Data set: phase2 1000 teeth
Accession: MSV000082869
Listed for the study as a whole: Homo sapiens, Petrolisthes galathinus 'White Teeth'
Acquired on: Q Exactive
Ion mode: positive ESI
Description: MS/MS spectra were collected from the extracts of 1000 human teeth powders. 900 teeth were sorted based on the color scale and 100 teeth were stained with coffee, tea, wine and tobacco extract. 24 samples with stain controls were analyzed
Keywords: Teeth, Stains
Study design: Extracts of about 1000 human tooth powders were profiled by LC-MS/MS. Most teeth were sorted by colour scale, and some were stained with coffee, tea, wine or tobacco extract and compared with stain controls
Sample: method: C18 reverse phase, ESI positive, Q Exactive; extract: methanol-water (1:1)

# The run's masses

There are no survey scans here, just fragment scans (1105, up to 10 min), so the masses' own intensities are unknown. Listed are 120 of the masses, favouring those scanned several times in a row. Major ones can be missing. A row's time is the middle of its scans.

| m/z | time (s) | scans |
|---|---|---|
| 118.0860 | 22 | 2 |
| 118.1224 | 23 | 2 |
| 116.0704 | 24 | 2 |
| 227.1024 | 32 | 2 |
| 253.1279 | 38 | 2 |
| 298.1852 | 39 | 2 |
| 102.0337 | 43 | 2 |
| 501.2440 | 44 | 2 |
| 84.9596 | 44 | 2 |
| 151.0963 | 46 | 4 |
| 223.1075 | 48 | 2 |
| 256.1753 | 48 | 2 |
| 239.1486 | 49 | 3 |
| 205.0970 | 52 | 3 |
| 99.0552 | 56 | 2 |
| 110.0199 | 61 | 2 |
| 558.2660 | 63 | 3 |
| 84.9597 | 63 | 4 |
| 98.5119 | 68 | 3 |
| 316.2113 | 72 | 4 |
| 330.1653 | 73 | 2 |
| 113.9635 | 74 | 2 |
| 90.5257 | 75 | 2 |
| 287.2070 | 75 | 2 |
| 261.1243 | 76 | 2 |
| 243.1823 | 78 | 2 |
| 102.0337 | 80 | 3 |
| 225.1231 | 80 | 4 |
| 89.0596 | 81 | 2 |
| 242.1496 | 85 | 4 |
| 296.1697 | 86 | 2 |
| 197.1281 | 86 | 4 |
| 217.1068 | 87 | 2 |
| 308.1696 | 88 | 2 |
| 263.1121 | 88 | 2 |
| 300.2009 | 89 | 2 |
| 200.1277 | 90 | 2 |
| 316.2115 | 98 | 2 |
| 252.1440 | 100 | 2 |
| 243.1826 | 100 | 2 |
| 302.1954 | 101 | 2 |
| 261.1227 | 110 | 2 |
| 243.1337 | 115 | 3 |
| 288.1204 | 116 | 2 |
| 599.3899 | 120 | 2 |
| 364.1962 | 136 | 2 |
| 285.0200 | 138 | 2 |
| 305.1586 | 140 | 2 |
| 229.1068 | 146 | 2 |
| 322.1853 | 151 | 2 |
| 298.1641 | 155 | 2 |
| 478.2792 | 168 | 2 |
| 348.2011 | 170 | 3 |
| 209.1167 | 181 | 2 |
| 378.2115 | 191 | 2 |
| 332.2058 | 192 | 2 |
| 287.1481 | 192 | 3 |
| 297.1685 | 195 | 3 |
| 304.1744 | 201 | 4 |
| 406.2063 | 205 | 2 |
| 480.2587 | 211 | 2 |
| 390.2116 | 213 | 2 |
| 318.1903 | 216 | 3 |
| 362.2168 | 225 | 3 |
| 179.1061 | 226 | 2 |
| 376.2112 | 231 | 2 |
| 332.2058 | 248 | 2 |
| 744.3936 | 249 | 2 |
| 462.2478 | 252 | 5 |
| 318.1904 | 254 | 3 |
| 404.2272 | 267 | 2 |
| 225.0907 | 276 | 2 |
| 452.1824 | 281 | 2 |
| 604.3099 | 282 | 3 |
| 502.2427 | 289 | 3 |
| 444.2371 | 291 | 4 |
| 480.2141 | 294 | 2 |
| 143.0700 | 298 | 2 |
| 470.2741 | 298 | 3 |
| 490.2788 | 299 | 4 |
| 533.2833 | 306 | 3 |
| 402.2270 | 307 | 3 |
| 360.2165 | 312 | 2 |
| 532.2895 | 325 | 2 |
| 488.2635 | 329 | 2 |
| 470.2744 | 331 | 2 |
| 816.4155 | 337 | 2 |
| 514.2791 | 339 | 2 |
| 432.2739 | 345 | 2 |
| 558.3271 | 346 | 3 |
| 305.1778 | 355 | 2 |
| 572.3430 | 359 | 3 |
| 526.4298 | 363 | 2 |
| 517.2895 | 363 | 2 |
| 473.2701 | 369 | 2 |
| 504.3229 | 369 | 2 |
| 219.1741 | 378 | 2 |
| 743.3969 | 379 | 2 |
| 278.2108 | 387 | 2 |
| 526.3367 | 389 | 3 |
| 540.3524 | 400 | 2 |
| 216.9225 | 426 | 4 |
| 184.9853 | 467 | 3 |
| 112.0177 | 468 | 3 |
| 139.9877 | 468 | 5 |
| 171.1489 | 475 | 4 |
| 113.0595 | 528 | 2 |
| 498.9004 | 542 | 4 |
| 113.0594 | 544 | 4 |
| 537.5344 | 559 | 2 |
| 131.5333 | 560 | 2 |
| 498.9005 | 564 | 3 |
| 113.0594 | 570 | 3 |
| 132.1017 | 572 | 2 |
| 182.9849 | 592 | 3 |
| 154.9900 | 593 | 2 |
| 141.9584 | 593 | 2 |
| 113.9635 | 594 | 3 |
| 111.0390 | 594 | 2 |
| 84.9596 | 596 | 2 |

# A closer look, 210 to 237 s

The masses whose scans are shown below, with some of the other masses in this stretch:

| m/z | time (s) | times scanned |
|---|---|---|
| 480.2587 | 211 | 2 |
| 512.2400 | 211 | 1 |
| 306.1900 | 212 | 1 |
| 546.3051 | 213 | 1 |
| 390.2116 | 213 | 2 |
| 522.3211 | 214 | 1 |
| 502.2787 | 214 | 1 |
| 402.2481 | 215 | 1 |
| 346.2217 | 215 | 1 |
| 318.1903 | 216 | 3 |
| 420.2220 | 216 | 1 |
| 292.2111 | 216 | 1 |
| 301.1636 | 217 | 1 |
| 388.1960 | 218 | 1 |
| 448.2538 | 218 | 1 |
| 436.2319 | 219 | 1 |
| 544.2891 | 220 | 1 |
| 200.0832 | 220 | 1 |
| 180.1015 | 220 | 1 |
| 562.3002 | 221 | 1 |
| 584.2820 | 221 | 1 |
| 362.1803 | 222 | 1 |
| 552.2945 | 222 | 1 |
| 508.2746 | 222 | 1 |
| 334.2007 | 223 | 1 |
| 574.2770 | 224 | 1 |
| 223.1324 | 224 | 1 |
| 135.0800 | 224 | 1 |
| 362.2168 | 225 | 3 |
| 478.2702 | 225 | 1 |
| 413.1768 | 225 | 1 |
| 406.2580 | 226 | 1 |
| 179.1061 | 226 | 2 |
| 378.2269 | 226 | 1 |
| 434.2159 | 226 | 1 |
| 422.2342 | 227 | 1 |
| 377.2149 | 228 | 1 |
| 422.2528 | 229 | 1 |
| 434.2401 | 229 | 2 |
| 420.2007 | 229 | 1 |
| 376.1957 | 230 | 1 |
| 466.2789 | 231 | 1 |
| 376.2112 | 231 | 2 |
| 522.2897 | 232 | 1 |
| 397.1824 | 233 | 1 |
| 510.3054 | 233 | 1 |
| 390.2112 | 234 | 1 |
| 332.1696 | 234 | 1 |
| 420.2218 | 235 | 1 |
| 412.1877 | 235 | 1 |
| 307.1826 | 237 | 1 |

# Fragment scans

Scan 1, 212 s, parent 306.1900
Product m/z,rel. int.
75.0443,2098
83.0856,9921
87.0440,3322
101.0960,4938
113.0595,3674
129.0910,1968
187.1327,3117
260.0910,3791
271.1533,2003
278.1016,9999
Ion formula probably C14H28NO6+.
Peak formulas, by exact mass: m/z 75.0443 C3H7O2+ | m/z 83.0856 C6H11+ | m/z 87.0440 C4H7O2+ | m/z 101.0960 C6H13O+ | m/z 113.0595 C6H9O2+ | m/z 129.0910 C7H13O2+ | m/z 187.1327 C10H19O3+ | m/z 271.1533 C14H23O5+ loss of H2O + NH3

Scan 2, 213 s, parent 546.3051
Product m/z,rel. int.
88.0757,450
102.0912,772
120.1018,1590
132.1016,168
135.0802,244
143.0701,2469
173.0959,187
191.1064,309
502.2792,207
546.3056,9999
Likely formula C30H43NO8 ([M+H]+, ion C30H44NO8+).
Peak formulas, by exact mass: m/z 88.0757 C4H10NO+ | m/z 102.0912 C5H12NO+ | m/z 120.1018 C5H14NO2+ | m/z 132.1016 C6H14NO2+ | m/z 135.0802 C9H11O+ | m/z 143.0701 C7H11O3+ | m/z 173.0959 C12H13O+ | m/z 191.1064 C12H15O2+ | m/z 502.2792 C28H40NO7+ loss of C2H4O | m/z 546.3056 precursor

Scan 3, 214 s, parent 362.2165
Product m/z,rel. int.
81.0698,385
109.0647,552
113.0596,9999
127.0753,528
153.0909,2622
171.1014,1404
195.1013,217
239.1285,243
Ion formula probably C17H32NO7+.
Peak formulas, by exact mass: m/z 109.0647 C7H9O+ | m/z 113.0596 C6H9O2+ | m/z 127.0753 C7H11O2+ | m/z 153.0909 C9H13O2+ | m/z 171.1014 C9H15O3+

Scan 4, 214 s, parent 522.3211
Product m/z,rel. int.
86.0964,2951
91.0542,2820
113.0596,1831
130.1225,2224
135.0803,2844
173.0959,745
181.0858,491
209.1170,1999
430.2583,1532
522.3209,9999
Ranked ion formulas (unconfirmed): C32H44NO5+, score 0.79. If C32H44NO5+: assigned ions: 430.2583 C25H36NO5+, 209.1170 C12H17O3+, 181.0858 C10H13O3+, 173.0959 C12H13O+, 135.0803 C9H11O+, 130.1225 C7H16NO+, 113.0596 C6H9O2+, 91.0542 C7H7+, 86.0964 C5H12N+.

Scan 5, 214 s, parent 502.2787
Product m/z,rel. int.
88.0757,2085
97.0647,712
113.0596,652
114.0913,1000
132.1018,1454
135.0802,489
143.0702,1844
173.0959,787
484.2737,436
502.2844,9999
Ranked ion formulas (unconfirmed): C28H40NO7+, score 0.70. If C28H40NO7+: assigned product ions: 173.0959 C12H13O+, 143.0702 C7H11O3+, 135.0802 C9H11O+, 113.0596 C6H9O2+, 97.0647 C6H9O+.

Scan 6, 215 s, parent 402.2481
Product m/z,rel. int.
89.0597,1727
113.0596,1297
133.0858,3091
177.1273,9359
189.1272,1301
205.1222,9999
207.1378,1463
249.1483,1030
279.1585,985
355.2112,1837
Ion formula probably C20H36NO7+.
Peak formulas, by exact mass: m/z 89.0597 C4H9O2+ | m/z 113.0596 C6H9O2+ | m/z 133.0858 C6H13O3+ | m/z 177.1273 C12H17O+ | m/z 189.1272 C13H17O+ | m/z 205.1222 C13H17O2+ | m/z 207.1378 C13H19O2+ | m/z 355.2112 C19H31O6+ loss of CH5NO

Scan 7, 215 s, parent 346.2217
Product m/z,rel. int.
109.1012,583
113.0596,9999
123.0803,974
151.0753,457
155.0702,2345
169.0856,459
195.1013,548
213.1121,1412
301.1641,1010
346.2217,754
Ion formula probably C17H32NO6+.
Peak formulas, by exact mass: m/z 109.1012 C8H13+ | m/z 113.0596 C6H9O2+ | m/z 123.0803 C8H11O+ | m/z 151.0753 C9H11O2+ | m/z 155.0702 C8H11O3+ | m/z 169.0856 C9H13O3+ | m/z 213.1121 C11H17O4+ | m/z 301.1641 C15H25O6+ loss of C2H7N | m/z 346.2217 precursor

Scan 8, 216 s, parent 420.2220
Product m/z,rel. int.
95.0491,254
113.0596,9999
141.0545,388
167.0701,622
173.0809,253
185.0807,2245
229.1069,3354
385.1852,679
Likely formula C19H30O9 ([M+NH4]+, ion C19H34NO9+).
Peak formulas, by exact mass: m/z 113.0596 C6H9O2+ | m/z 167.0701 C9H11O3+ | m/z 185.0807 C9H13O4+ | m/z 229.1069 C11H17O5+ | m/z 385.1852 C19H29O8+ loss of H2O + NH3

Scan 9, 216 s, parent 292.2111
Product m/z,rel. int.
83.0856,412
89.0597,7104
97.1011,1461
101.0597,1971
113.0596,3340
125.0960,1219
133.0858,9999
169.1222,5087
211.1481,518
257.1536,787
Ion formula probably C14H30NO5+.
Peak formulas, by exact mass: m/z 83.0856 C6H11+ | m/z 89.0597 C4H9O2+ | m/z 97.1011 C7H13+ | m/z 101.0597 C5H9O2+ | m/z 113.0596 C6H9O2+ | m/z 125.0960 C8H13O+ | m/z 133.0858 C6H13O3+

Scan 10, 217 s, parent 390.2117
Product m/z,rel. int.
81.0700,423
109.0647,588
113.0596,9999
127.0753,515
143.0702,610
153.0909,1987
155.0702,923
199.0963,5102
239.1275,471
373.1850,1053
Likely formula C18H28O8 ([M+NH4]+, ion C18H32NO8+).
Peak formulas, by exact mass: m/z 81.0700 C6H9+ | m/z 109.0647 C7H9O+ | m/z 113.0596 C6H9O2+ | m/z 127.0753 C7H11O2+ | m/z 143.0702 C7H11O3+ | m/z 153.0909 C9H13O2+ | m/z 155.0702 C8H11O3+ | m/z 199.0963 C10H15O4+ | m/z 239.1275 C13H19O4+ | m/z 373.1850 C18H29O8+ loss of NH3
Structure candidates for C18H28O8 [M+NH4]+, most likely first: C=C(C)C(=O)OCCOCCOCCOC(=O)C1CCCCC1C(=O)O (in silico), p=8% | C=C(C)C(=O)OCCOCCOCCOC(=O)C1CCC(C(=O)O)CC1 (in silico), p=8% | other, p=84%

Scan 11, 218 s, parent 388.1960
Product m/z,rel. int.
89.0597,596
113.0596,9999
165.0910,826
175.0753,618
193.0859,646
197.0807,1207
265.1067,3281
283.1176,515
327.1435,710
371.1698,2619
Likely formula C18H26O8 ([M+NH4]+, ion C18H30NO8+).
Peak formulas, by exact mass: m/z 89.0597 C4H9O2+ | m/z 113.0596 C6H9O2+ | m/z 165.0910 C10H13O2+ | m/z 175.0753 C11H11O2+ | m/z 193.0859 C11H13O3+ | m/z 197.0807 C10H13O4+ | m/z 283.1176 C14H19O6+ | m/z 327.1435 C16H23O7+ loss of C2H7NO | m/z 371.1698 C18H27O8+ loss of NH3

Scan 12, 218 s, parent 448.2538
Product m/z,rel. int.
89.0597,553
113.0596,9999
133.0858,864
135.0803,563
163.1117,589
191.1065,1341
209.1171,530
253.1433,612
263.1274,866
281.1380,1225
Likely formula C21H34O9 ([M+NH4]+, ion C21H38NO9+).
Peak formulas, by exact mass: m/z 89.0597 C4H9O2+ | m/z 113.0596 C6H9O2+ | m/z 133.0858 C6H13O3+ | m/z 135.0803 C9H11O+ | m/z 163.1117 C11H15O+ | m/z 191.1065 C12H15O2+ | m/z 209.1171 C12H17O3+ | m/z 253.1433 C14H21O4+

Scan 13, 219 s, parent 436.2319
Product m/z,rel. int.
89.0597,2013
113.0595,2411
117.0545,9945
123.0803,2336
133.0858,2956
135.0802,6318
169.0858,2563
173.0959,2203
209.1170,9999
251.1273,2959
Likely formula C23H30O7 ([M+NH4]+, ion C23H34NO7+).
Peak formulas, by exact mass: m/z 89.0597 C4H9O2+ | m/z 113.0595 C6H9O2+ | m/z 117.0545 C5H9O3+ | m/z 123.0803 C8H11O+ | m/z 133.0858 C6H13O3+ | m/z 135.0802 C9H11O+ | m/z 169.0858 C9H13O3+ | m/z 173.0959 C12H13O+ | m/z 209.1170 C12H17O3+ | m/z 251.1273 C14H19O4+
Structure candidates for C23H30O7 [M+NH4]+, most likely first: CC(=O)OCC(O)COc1ccc(C(C)(C)c2ccc(OCC(O)CO)cc2)cc1 (in silico), p=12% | other, p=88%

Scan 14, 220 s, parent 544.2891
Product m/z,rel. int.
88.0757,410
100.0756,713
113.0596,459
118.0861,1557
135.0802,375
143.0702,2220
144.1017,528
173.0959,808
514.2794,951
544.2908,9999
Ion formula probably C30H42NO8+.
Peak formulas, by exact mass: m/z 88.0757 C4H10NO+ | m/z 100.0756 C5H10NO+ | m/z 113.0596 C6H9O2+ | m/z 118.0861 C5H12NO2+ | m/z 135.0802 C9H11O+ | m/z 143.0702 C7H11O3+ | m/z 144.1017 C7H14NO2+ | m/z 173.0959 C12H13O+ | m/z 514.2794 C29H40NO7+ loss of CH2O | m/z 544.2908 precursor
Structure candidates for C30H38O8 [M+NH4]+, most likely first: C=C(C)C(=O)OCC(O)COc1ccc(C(C)(C)c2ccc(OCC(O)COC(=O)C(=C)C)cc2C)cc1, p=20% | other, p=80%

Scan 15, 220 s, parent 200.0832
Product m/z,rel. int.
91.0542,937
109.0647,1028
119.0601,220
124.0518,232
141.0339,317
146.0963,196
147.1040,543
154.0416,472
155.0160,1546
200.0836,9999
Likely formula C10H14ClNO ([M+H]+, ion C10H15ClNO+). A better scan would help confirm this.
Peak formulas, by exact mass: m/z 91.0542 C7H7+ | m/z 109.0647 C7H9O+ loss of C3H6ClN | m/z 124.0518 C4H11ClNO+ loss of C6H4 | m/z 141.0339 C7H8ClN+• | m/z 146.0963 C10H12N+ | m/z 147.1040 C10H13N+• | m/z 154.0416 C8H9ClN+ loss of C2H6O | m/z 200.0836 precursor

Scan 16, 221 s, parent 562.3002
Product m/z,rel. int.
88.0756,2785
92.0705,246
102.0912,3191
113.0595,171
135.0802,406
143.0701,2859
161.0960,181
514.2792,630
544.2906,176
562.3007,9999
Ion formula probably C30H44NO9+. Another ion of the same compound would help confirm this.
Peak formulas, by exact mass: m/z 88.0756 C4H10NO+ | m/z 92.0705 C3H10NO2+ | m/z 102.0912 C5H12NO+ | m/z 113.0595 C6H9O2+ | m/z 135.0802 C9H11O+ | m/z 143.0701 C7H11O3+ | m/z 161.0960 C11H13O+ | m/z 514.2792 C29H40NO7+ loss of CH4O2 | m/z 544.2906 C30H42NO8+ loss of H2O | m/z 562.3007 precursor

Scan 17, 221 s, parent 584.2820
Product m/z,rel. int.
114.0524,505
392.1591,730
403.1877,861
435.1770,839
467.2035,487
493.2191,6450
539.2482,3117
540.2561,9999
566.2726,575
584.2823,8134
Ion formula probably C30H43NNaO9+. Another ion of the same compound would help confirm this.
Peak formulas, by exact mass: m/z 114.0524 C3H9NNaO2+ | m/z 403.1877 C24H28NaO4+ | m/z 435.1770 C24H28NaO6+ | m/z 493.2191 C27H34NaO7+ loss of C3H9NO2 | m/z 539.2482 C28H38NNaO8+• | m/z 566.2726 C30H41NNaO8+ loss of H2O | m/z 584.2823 precursor

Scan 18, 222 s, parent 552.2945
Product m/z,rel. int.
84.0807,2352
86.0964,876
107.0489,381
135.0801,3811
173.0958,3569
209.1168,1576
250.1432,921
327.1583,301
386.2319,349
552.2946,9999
Likely formula C32H41NO7 ([M+H]+, ion C32H42NO7+).
Peak formulas, by exact mass: m/z 84.0807 C5H10N+ | m/z 86.0964 C5H12N+ | m/z 107.0489 C7H7O+ | m/z 135.0801 C9H11O+ | m/z 173.0958 C12H13O+ | m/z 209.1168 C12H17O3+ | m/z 250.1432 C14H20NO3+ | m/z 327.1583 C20H23O4+ | m/z 386.2319 C23H32NO4+ | m/z 552.2946 precursor

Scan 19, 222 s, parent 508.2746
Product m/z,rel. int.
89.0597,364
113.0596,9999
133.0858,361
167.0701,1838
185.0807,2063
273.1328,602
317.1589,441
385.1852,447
Likely formula C23H38O11 ([M+NH4]+, ion C23H42NO11+).
Peak formulas, by exact mass: m/z 113.0596 C6H9O2+ | m/z 167.0701 C9H11O3+ | m/z 185.0807 C9H13O4+ | m/z 273.1328 C13H21O6+ | m/z 317.1589 C15H25O7+

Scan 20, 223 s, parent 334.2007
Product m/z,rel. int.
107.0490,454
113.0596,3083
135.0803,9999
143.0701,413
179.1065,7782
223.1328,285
Ion formula C19H28NO4+; adduct and structure open.
Peak formulas, by exact mass: m/z 107.0490 C7H7O+ | m/z 113.0596 C6H9O2+ | m/z 135.0803 C9H11O+ | m/z 143.0701 C7H11O3+ | m/z 179.1065 C11H15O2+

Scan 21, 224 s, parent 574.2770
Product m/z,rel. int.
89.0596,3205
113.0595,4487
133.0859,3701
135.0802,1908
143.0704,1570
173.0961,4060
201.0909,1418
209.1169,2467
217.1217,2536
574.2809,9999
Appears at about the same time as scan 18, and together they fit one molecule, C32H41NO7, as [M+H]+ there and [M+Na]+ here. Going by this scan only: Low-mass fragments fit 143.0704 C7H11O3+, 133.0859 C6H13O3+, 89.0596 C4H9O2+.

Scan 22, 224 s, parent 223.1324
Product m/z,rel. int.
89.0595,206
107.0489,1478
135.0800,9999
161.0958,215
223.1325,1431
Ion formula C13H19O3+; adduct and structure open.
Peak formulas, by exact mass: m/z 107.0489 C7H7O+ | m/z 135.0800 C9H11O+ loss of C4H8O2 | m/z 223.1325 precursor

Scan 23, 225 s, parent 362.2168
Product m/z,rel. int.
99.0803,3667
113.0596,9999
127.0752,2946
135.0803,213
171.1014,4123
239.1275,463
Likely formula C17H28O7 ([M+NH4]+, ion C17H32NO7+).
Peak formulas, by exact mass: m/z 99.0803 C6H11O+ | m/z 113.0596 C6H9O2+ | m/z 127.0752 C7H11O2+ | m/z 171.1014 C9H15O3+

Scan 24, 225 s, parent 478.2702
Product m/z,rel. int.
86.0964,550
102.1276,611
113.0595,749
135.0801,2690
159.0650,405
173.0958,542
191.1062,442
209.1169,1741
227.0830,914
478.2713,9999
Low-mass fragments fit 102.1276 C6H16N+, 86.0964 C5H12N+. Ranked ion formulas (unconfirmed): C26H41NO5P+, score 0.22.

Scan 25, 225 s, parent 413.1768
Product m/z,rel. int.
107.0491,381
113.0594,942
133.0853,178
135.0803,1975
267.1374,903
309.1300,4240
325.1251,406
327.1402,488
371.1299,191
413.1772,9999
Likely Fluocinolone, CC12C=CC(=O)C=C1C(F)CC1C3CC(O)C(O)(C(=O)CO)C3(C)CC(O)C12F (C21H26F2O6, [M+H]+).
Peak formulas, by exact mass: m/z 107.0491 C7H7O+ | m/z 113.0594 C6H9O2+ | m/z 135.0803 C9H11O+ | m/z 309.1300 C17H19F2O3+ | m/z 325.1251 C17H19F2O4+ loss of C4H8O2 | m/z 371.1299 C18H21F2O6+ loss of C3H6 | m/z 413.1772 precursor
Structure candidates for C21H26F2O6 [M+H]+, most likely first: Fluocinolone, CC12C=CC(=O)C=C1C(F)CC1C3CC(O)C(O)(C(=O)CO)C3(C)CC(O)C12F, p=79% | other, p=21%

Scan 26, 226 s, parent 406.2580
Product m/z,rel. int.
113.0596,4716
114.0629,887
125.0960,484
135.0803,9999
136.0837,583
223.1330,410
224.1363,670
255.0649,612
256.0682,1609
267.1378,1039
Likely formula C23H32O5 ([M+NH4]+, ion C23H36NO5+).
Peak formulas, by exact mass: m/z 113.0596 C6H9O2+ | m/z 125.0960 C8H13O+ | m/z 135.0803 C9H11O+ | m/z 223.1330 C13H19O3+
Structure candidates for C23H32O5 [M+NH4]+, most likely first: CCC(O)COc1ccc(C(C)(C)c2ccc(OCC(O)COC)cc2)cc1, p=10% | COCC(O)COc1ccc(C(C)(C)c2ccc(OCC(C)CO)cc2)cc1, p=6% | other, p=84%

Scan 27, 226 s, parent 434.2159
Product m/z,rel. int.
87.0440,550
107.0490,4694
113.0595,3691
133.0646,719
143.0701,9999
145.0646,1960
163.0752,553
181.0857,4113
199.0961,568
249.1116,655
Ion formula probably C23H32NO7+.
Peak formulas, by exact mass: m/z 87.0440 C4H7O2+ | m/z 107.0490 C7H7O+ | m/z 113.0595 C6H9O2+ | m/z 133.0646 C9H9O+ | m/z 143.0701 C7H11O3+ | m/z 145.0646 C10H9O+ | m/z 163.0752 C10H11O2+ | m/z 181.0857 C10H13O3+ | m/z 199.0961 C10H15O4+ | m/z 249.1116 C14H17O4+

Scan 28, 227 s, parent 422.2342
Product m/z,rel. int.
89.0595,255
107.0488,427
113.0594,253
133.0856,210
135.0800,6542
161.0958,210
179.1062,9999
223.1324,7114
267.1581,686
Ranked ion formulas (unconfirmed): C23H36NO4S+, score 0.36; C26H32NO4+, score 0.17.

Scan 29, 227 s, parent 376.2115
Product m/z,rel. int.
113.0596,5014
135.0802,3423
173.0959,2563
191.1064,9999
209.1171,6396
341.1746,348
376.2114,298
C21H26O5, [M+NH4]+: Bisphenol A (2,3-dihydroxypropyl) glycidyl ether or an isomer (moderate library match). CC(C)(c1ccc(OCC(O)CO)cc1)c1ccc(OCC2CO2)cc1.
Peak formulas, by exact mass: m/z 135.0802 C9H11O+ | m/z 173.0959 C12H13O+ | m/z 191.1064 C12H15O2+ | m/z 209.1171 C12H17O3+ | m/z 376.2114 precursor

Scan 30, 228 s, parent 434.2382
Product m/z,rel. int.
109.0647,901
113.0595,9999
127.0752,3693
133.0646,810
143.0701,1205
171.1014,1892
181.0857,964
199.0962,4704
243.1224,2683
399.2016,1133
Likely formula C20H32O9 ([M+NH4]+, ion C20H36NO9+).
Peak formulas, by exact mass: m/z 109.0647 C7H9O+ | m/z 113.0595 C6H9O2+ | m/z 127.0752 C7H11O2+ | m/z 133.0646 C9H9O+ | m/z 143.0701 C7H11O3+ | m/z 171.1014 C9H15O3+ | m/z 181.0857 C10H13O3+ | m/z 199.0962 C10H15O4+ | m/z 243.1224 C12H19O5+ | m/z 399.2016 C20H31O8+ loss of H2O + NH3

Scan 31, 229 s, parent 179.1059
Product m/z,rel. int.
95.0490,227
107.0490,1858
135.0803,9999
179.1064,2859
Ion formula C11H15O2+; adduct and structure open.
Peak formulas, by exact mass: m/z 107.0490 C7H7O+ loss of C4H8O | m/z 135.0803 C9H11O+ loss of C2H4O | m/z 179.1064 precursor
Structure candidates for C11H14O2 [M+H]+, most likely first: 3-(4-hydroxyphenyl)-3-methylbutanal, CC(C)(CC=O)c1ccc(O)cc1, p=21% | 2,4,4-trimethyl-1,3-benzodioxine, CC1Oc2ccccc2C(C)(C)O1, p=3% | other, p=76%

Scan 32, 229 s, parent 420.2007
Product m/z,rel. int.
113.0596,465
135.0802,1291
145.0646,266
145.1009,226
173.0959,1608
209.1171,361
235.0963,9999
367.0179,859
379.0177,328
Likely formula C22H26O7 ([M+NH4]+, ion C22H30NO7+).
Peak formulas, by exact mass: m/z 113.0596 C6H9O2+ | m/z 135.0802 C9H11O+ | m/z 173.0959 C12H13O+ | m/z 235.0963 C13H15O4+
Structure candidates for C22H26O7 [M+NH4]+, most likely first: CC(C)(c1ccc(OCC(O)CO)cc1)c1ccc(OCC2COC(=O)O2)cc1 (in silico), p=21% | other, p=79%

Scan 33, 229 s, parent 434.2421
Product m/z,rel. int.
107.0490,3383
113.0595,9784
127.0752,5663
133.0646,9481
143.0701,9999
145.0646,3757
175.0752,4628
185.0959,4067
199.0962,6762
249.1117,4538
Low-mass fragments fit 143.0701 C7H11O3+.

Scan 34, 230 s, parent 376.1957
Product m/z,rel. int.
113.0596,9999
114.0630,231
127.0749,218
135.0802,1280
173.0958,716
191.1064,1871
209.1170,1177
Formula only (level 4): C17H26O8, [M+NH4]+.
Peak formulas, by exact mass: m/z 113.0596 C6H9O2+ | m/z 135.0802 C9H11O+ | m/z 173.0958 C12H13O+ | m/z 191.1064 C12H15O2+ | m/z 209.1170 C12H17O3+

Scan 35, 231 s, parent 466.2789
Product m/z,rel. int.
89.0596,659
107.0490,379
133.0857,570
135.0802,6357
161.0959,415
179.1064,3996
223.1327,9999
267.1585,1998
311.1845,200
Likely formula C25H36O7 ([M+NH4]+, ion C25H40NO7+).
Peak formulas, by exact mass: m/z 135.0802 C9H11O+ | m/z 161.0959 C11H13O+ | m/z 179.1064 C11H15O2+ | m/z 223.1327 C13H19O3+ | m/z 267.1585 C15H23O4+
Structure candidates for C25H36O7 [M+NH4]+, most likely first: CC(C)(c1ccc(OCCOCCO)cc1)c1ccc(OCCOCCOCCO)cc1 (in silico), p=21% | other, p=79%

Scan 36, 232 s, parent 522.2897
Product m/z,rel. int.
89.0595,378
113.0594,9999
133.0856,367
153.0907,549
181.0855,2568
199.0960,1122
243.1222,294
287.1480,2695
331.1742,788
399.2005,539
Likely formula C24H40O11 ([M+NH4]+, ion C24H44NO11+).
Peak formulas, by exact mass: m/z 113.0594 C6H9O2+ | m/z 153.0907 C9H13O2+ | m/z 181.0855 C10H13O3+ | m/z 199.0960 C10H15O4+ | m/z 287.1480 C14H23O6+ | m/z 331.1742 C16H27O7+

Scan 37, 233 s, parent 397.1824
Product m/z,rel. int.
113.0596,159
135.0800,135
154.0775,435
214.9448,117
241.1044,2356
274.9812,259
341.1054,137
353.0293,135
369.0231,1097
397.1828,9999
Ion formula probably C18H30NaO8+.
Peak formulas, by exact mass: m/z 113.0596 C6H9O2+ | m/z 135.0800 C9H11O+ | m/z 154.0775 C12H10+• | m/z 241.1044 C10H18NaO5+ | m/z 397.1828 precursor

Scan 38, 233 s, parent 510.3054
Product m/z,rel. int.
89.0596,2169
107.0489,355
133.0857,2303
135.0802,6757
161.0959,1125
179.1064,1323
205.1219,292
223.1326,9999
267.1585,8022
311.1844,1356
Likely formula C27H40O8 ([M+NH4]+, ion C27H44NO8+).
Peak formulas, by exact mass: m/z 135.0802 C9H11O+ | m/z 161.0959 C11H13O+ | m/z 179.1064 C11H15O2+ | m/z 223.1326 C13H19O3+ | m/z 267.1585 C15H23O4+ | m/z 311.1844 C17H27O5+
Structure candidates for C27H40O8 [M+NH4]+, most likely first: CC(C)(c1ccc(OCCOCCOCCO)cc1)c1ccc(OCCOCCOCCO)cc1, p=25% | CC(C)(c1ccc(OCCOCCO)cc1)c1ccc(OCCOCCOCCOCCO)cc1 (in silico), p=8% | CCC(c1ccc(OCCOCCOCCO)cc1)c1ccc(OCCOCCOCCO)cc1, p=4% | other, p=63%

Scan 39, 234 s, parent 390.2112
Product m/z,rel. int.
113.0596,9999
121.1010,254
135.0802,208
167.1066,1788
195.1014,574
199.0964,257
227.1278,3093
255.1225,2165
Likely formula C18H28O8 ([M+NH4]+, ion C18H32NO8+). Likely class: Carboxylic acids and derivatives. A better scan would help confirm this.
Peak formulas, by exact mass: m/z 113.0596 C6H9O2+ | m/z 167.1066 C10H15O2+ | m/z 195.1014 C11H15O3+ | m/z 227.1278 C12H19O4+ | m/z 255.1225 C13H19O5+

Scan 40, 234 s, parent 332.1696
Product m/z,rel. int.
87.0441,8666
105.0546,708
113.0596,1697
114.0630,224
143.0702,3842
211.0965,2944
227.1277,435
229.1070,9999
Ion formula C15H26NO7+; adduct and structure open.
Peak formulas, by exact mass: m/z 87.0441 C4H7O2+ | m/z 105.0546 C4H9O3+ | m/z 113.0596 C6H9O2+ | m/z 143.0702 C7H11O3+ | m/z 211.0965 C11H15O4+ | m/z 227.1277 C12H19O4+ | m/z 229.1070 C11H17O5+

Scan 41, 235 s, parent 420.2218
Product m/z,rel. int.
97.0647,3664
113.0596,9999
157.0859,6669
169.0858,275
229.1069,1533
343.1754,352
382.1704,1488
Ranked ion formulas (unconfirmed): C19H34NO9+, score 0.87. If right, neutral C19H30O9, [M+NH4]+. If C19H34NO9+: peaks explained: 229.1069 C11H17O5+, 157.0859 C8H13O3+, 113.0596 C6H9O2+, 97.0647 C6H9O+.

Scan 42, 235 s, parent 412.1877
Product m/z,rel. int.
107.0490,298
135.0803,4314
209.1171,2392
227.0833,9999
Likely CC(C)(c1ccc(OCC(O)CO)cc1)c1ccc(OCC(O)CCl)cc1 (C21H27ClO5, [M+NH4]+).
Peak formulas, by exact mass: m/z 135.0803 C9H11O+ | m/z 209.1171 C12H17O3+ | m/z 227.0833 C12H16ClO2+
Structure candidates for C21H27ClO5 [M+NH4]+, most likely first: CC(C)(c1ccc(OCC(O)CO)cc1)c1ccc(OCC(O)CCl)cc1, p=80% | other, p=20%

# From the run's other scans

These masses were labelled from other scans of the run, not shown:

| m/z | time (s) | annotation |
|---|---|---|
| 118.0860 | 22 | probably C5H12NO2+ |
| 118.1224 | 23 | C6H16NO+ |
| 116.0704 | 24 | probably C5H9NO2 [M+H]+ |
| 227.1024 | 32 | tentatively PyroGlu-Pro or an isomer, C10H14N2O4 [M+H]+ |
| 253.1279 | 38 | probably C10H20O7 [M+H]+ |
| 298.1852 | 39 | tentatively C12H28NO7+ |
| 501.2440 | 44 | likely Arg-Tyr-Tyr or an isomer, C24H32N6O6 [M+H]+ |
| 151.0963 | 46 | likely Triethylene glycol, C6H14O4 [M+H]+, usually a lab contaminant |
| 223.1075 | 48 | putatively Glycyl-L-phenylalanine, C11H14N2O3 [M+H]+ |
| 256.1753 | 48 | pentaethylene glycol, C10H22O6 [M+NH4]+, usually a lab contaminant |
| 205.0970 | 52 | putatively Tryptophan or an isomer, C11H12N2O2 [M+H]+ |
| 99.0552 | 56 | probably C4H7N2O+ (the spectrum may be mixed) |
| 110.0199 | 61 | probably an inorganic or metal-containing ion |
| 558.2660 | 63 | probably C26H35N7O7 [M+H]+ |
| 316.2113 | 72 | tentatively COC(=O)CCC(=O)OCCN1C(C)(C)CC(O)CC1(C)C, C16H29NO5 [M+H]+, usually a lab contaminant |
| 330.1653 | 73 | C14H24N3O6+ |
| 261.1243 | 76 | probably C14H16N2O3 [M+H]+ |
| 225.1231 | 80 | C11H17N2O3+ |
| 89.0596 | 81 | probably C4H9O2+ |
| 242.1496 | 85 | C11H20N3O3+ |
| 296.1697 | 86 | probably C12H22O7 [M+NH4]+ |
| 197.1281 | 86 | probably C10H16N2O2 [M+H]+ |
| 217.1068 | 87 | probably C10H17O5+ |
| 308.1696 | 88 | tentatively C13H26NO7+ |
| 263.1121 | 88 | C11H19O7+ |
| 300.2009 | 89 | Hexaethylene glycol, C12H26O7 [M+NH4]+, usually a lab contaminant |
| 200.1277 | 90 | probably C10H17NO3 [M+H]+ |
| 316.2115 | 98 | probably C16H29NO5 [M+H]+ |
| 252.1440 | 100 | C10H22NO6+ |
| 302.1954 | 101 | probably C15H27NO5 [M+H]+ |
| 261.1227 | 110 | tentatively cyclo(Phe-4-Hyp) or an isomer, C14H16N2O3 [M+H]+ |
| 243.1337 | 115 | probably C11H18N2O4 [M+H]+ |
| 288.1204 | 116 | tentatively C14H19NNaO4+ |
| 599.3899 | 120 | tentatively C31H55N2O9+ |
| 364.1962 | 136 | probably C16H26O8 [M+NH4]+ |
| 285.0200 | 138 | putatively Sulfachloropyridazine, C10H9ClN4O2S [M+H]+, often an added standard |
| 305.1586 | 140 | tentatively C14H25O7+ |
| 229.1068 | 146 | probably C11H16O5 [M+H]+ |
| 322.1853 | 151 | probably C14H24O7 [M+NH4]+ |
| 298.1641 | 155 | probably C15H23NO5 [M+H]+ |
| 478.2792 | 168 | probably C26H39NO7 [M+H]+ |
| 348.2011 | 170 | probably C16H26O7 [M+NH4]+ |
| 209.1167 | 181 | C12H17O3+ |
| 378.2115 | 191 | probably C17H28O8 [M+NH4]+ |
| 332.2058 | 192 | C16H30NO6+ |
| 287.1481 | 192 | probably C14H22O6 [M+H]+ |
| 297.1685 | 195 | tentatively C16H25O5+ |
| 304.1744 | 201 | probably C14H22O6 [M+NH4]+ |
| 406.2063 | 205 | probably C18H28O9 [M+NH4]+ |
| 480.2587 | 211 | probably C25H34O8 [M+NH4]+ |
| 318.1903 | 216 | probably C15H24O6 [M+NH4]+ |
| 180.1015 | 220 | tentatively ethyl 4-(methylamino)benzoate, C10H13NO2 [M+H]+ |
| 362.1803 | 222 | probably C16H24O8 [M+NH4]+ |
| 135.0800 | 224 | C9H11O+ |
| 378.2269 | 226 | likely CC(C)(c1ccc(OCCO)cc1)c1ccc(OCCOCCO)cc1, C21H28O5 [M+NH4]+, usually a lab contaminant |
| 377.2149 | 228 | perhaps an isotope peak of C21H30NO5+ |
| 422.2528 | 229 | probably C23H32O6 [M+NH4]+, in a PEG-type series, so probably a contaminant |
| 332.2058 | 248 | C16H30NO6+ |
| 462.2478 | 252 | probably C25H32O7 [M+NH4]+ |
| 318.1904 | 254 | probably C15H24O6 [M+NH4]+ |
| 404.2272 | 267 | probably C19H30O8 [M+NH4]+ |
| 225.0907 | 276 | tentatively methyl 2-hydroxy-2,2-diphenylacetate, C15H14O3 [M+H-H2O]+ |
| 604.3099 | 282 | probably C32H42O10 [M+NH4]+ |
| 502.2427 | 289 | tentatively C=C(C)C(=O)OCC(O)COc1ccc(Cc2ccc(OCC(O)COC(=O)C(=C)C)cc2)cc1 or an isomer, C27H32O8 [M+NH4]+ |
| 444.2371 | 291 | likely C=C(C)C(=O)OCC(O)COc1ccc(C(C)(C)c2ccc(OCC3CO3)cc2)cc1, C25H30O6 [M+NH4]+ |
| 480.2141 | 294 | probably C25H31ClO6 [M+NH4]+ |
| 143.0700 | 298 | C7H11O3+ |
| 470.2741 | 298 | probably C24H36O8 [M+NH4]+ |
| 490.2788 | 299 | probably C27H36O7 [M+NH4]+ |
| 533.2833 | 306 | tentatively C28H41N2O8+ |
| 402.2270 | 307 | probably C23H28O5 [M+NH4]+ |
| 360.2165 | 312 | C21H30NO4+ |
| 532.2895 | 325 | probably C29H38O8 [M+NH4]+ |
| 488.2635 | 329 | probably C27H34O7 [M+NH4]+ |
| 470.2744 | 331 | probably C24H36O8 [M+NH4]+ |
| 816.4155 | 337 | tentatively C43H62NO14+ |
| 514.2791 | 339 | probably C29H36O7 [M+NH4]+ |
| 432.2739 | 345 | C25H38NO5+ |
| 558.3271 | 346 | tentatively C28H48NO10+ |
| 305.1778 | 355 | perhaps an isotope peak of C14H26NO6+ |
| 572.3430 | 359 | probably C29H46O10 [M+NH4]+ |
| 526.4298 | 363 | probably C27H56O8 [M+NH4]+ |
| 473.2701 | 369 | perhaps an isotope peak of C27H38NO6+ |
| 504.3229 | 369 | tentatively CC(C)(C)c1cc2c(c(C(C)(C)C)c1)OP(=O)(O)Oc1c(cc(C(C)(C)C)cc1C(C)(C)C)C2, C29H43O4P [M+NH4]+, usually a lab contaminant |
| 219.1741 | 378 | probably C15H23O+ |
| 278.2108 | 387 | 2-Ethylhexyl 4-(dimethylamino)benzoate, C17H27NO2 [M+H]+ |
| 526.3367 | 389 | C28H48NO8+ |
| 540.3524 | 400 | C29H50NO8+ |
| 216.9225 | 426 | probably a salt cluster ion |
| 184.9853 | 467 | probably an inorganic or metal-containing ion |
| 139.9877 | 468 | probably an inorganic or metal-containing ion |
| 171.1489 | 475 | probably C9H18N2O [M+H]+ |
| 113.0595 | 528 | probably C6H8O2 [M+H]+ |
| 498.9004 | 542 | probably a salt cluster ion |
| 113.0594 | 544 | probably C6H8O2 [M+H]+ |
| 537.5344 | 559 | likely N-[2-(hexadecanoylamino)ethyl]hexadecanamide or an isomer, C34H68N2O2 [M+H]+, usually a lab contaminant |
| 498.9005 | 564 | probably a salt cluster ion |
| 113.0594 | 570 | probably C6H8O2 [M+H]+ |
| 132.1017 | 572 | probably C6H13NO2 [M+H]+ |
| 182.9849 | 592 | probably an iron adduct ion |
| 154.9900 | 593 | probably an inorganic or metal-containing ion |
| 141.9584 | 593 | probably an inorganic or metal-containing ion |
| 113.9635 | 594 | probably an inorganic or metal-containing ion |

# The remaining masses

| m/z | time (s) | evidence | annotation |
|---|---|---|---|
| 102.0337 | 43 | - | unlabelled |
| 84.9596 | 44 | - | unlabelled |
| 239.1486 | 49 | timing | probably [M+H]+ of the molecule that gives 256.1753 (pentaethylene glycol), usually a lab contaminant |
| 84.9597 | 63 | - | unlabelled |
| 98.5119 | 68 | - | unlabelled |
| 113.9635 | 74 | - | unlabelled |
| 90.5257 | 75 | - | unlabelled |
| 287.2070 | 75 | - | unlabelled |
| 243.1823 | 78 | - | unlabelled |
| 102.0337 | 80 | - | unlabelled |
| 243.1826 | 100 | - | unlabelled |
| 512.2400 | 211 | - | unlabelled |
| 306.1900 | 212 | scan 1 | tentatively C14H28NO6+ |
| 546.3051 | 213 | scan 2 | probably C30H43NO8 [M+H]+ |
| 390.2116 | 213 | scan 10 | probably C18H28O8 [M+NH4]+ |
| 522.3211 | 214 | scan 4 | unlabelled |
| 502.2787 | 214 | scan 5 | unlabelled |
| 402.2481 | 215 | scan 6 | tentatively C20H36NO7+ |
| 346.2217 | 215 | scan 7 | tentatively C17H32NO6+ |
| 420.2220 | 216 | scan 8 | probably C19H30O9 [M+NH4]+ |
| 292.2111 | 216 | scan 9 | tentatively C14H30NO5+ |
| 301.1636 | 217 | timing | probably [M+H]+ of the molecule that gives 318.1903 (C15H24O6) |
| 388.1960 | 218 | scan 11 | probably C18H26O8 [M+NH4]+ |
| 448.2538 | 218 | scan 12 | probably C21H34O9 [M+NH4]+ |
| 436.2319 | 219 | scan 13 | probably C23H30O7 [M+NH4]+ |
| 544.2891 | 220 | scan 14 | tentatively C30H42NO8+ |
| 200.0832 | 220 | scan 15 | probably C10H14ClNO [M+H]+ |
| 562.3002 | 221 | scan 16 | tentatively C30H44NO9+ |
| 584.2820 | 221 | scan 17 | tentatively C30H43NNaO9+ |
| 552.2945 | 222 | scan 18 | probably C32H41NO7 [M+H]+ |
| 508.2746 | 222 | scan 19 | probably C23H38O11 [M+NH4]+ |
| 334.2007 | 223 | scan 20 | C19H28NO4+, in a PEG-type series, so probably a contaminant |
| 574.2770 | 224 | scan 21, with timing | probably [M+Na]+ of the molecule that gives 552.2945 (C32H41NO7) |
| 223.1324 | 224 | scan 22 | C13H19O3+ |
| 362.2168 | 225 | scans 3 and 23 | probably C17H28O7 [M+NH4]+ |
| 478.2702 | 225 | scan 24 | unlabelled |
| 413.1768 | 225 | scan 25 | likely Fluocinolone, C21H26F2O6 [M+H]+ |
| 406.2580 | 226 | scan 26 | probably C23H32O5 [M+NH4]+ |
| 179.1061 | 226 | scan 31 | C11H15O2+ |
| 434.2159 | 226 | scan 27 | tentatively C23H32NO7+ |
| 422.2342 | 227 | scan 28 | unlabelled |
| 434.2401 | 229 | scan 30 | probably C20H32O9 [M+NH4]+ |
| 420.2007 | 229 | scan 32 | probably C22H26O7 [M+NH4]+ |
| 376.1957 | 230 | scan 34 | probably C17H26O8 [M+NH4]+ |
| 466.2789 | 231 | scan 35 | probably C25H36O7 [M+NH4]+, in a PEG-type series, so probably a contaminant |
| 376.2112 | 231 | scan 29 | tentatively Bisphenol A (2,3-dihydroxypropyl) glycidyl ether or an isomer, C21H26O5 [M+NH4]+, usually a lab contaminant |
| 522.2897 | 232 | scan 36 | probably C24H40O11 [M+NH4]+ |
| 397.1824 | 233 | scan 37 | tentatively C18H30NaO8+ |
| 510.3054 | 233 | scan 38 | probably C27H40O8 [M+NH4]+, in a PEG-type series, so probably a contaminant |
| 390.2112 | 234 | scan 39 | probably C18H28O8 [M+NH4]+ |
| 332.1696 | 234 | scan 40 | C15H26NO7+ |
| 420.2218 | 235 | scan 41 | unlabelled |
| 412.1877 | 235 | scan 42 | likely CC(C)(c1ccc(OCC(O)CO)cc1)c1ccc(OCC(O)CCl)cc1, C21H27ClO5 [M+NH4]+ |
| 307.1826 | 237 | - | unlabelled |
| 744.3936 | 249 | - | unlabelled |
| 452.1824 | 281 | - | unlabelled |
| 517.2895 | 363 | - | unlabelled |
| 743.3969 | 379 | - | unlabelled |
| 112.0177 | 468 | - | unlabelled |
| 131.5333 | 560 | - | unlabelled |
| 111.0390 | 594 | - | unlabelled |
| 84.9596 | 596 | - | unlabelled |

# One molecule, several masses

- At 48 s, 2 masses probably come from one molecule, pentaethylene glycol (C10H22O6), usually a lab contaminant: 256.1753 [M+NH4]+ and 239.1486 [M+H]+.
- At 216 s, 2 masses probably come from one molecule, C15H24O6: 318.1903 [M+NH4]+ and 301.1636 [M+H]+.
- At 222 s, 2 masses probably come from one molecule, C32H41NO7: 552.2945 [M+H]+ and 574.2770 [M+Na]+.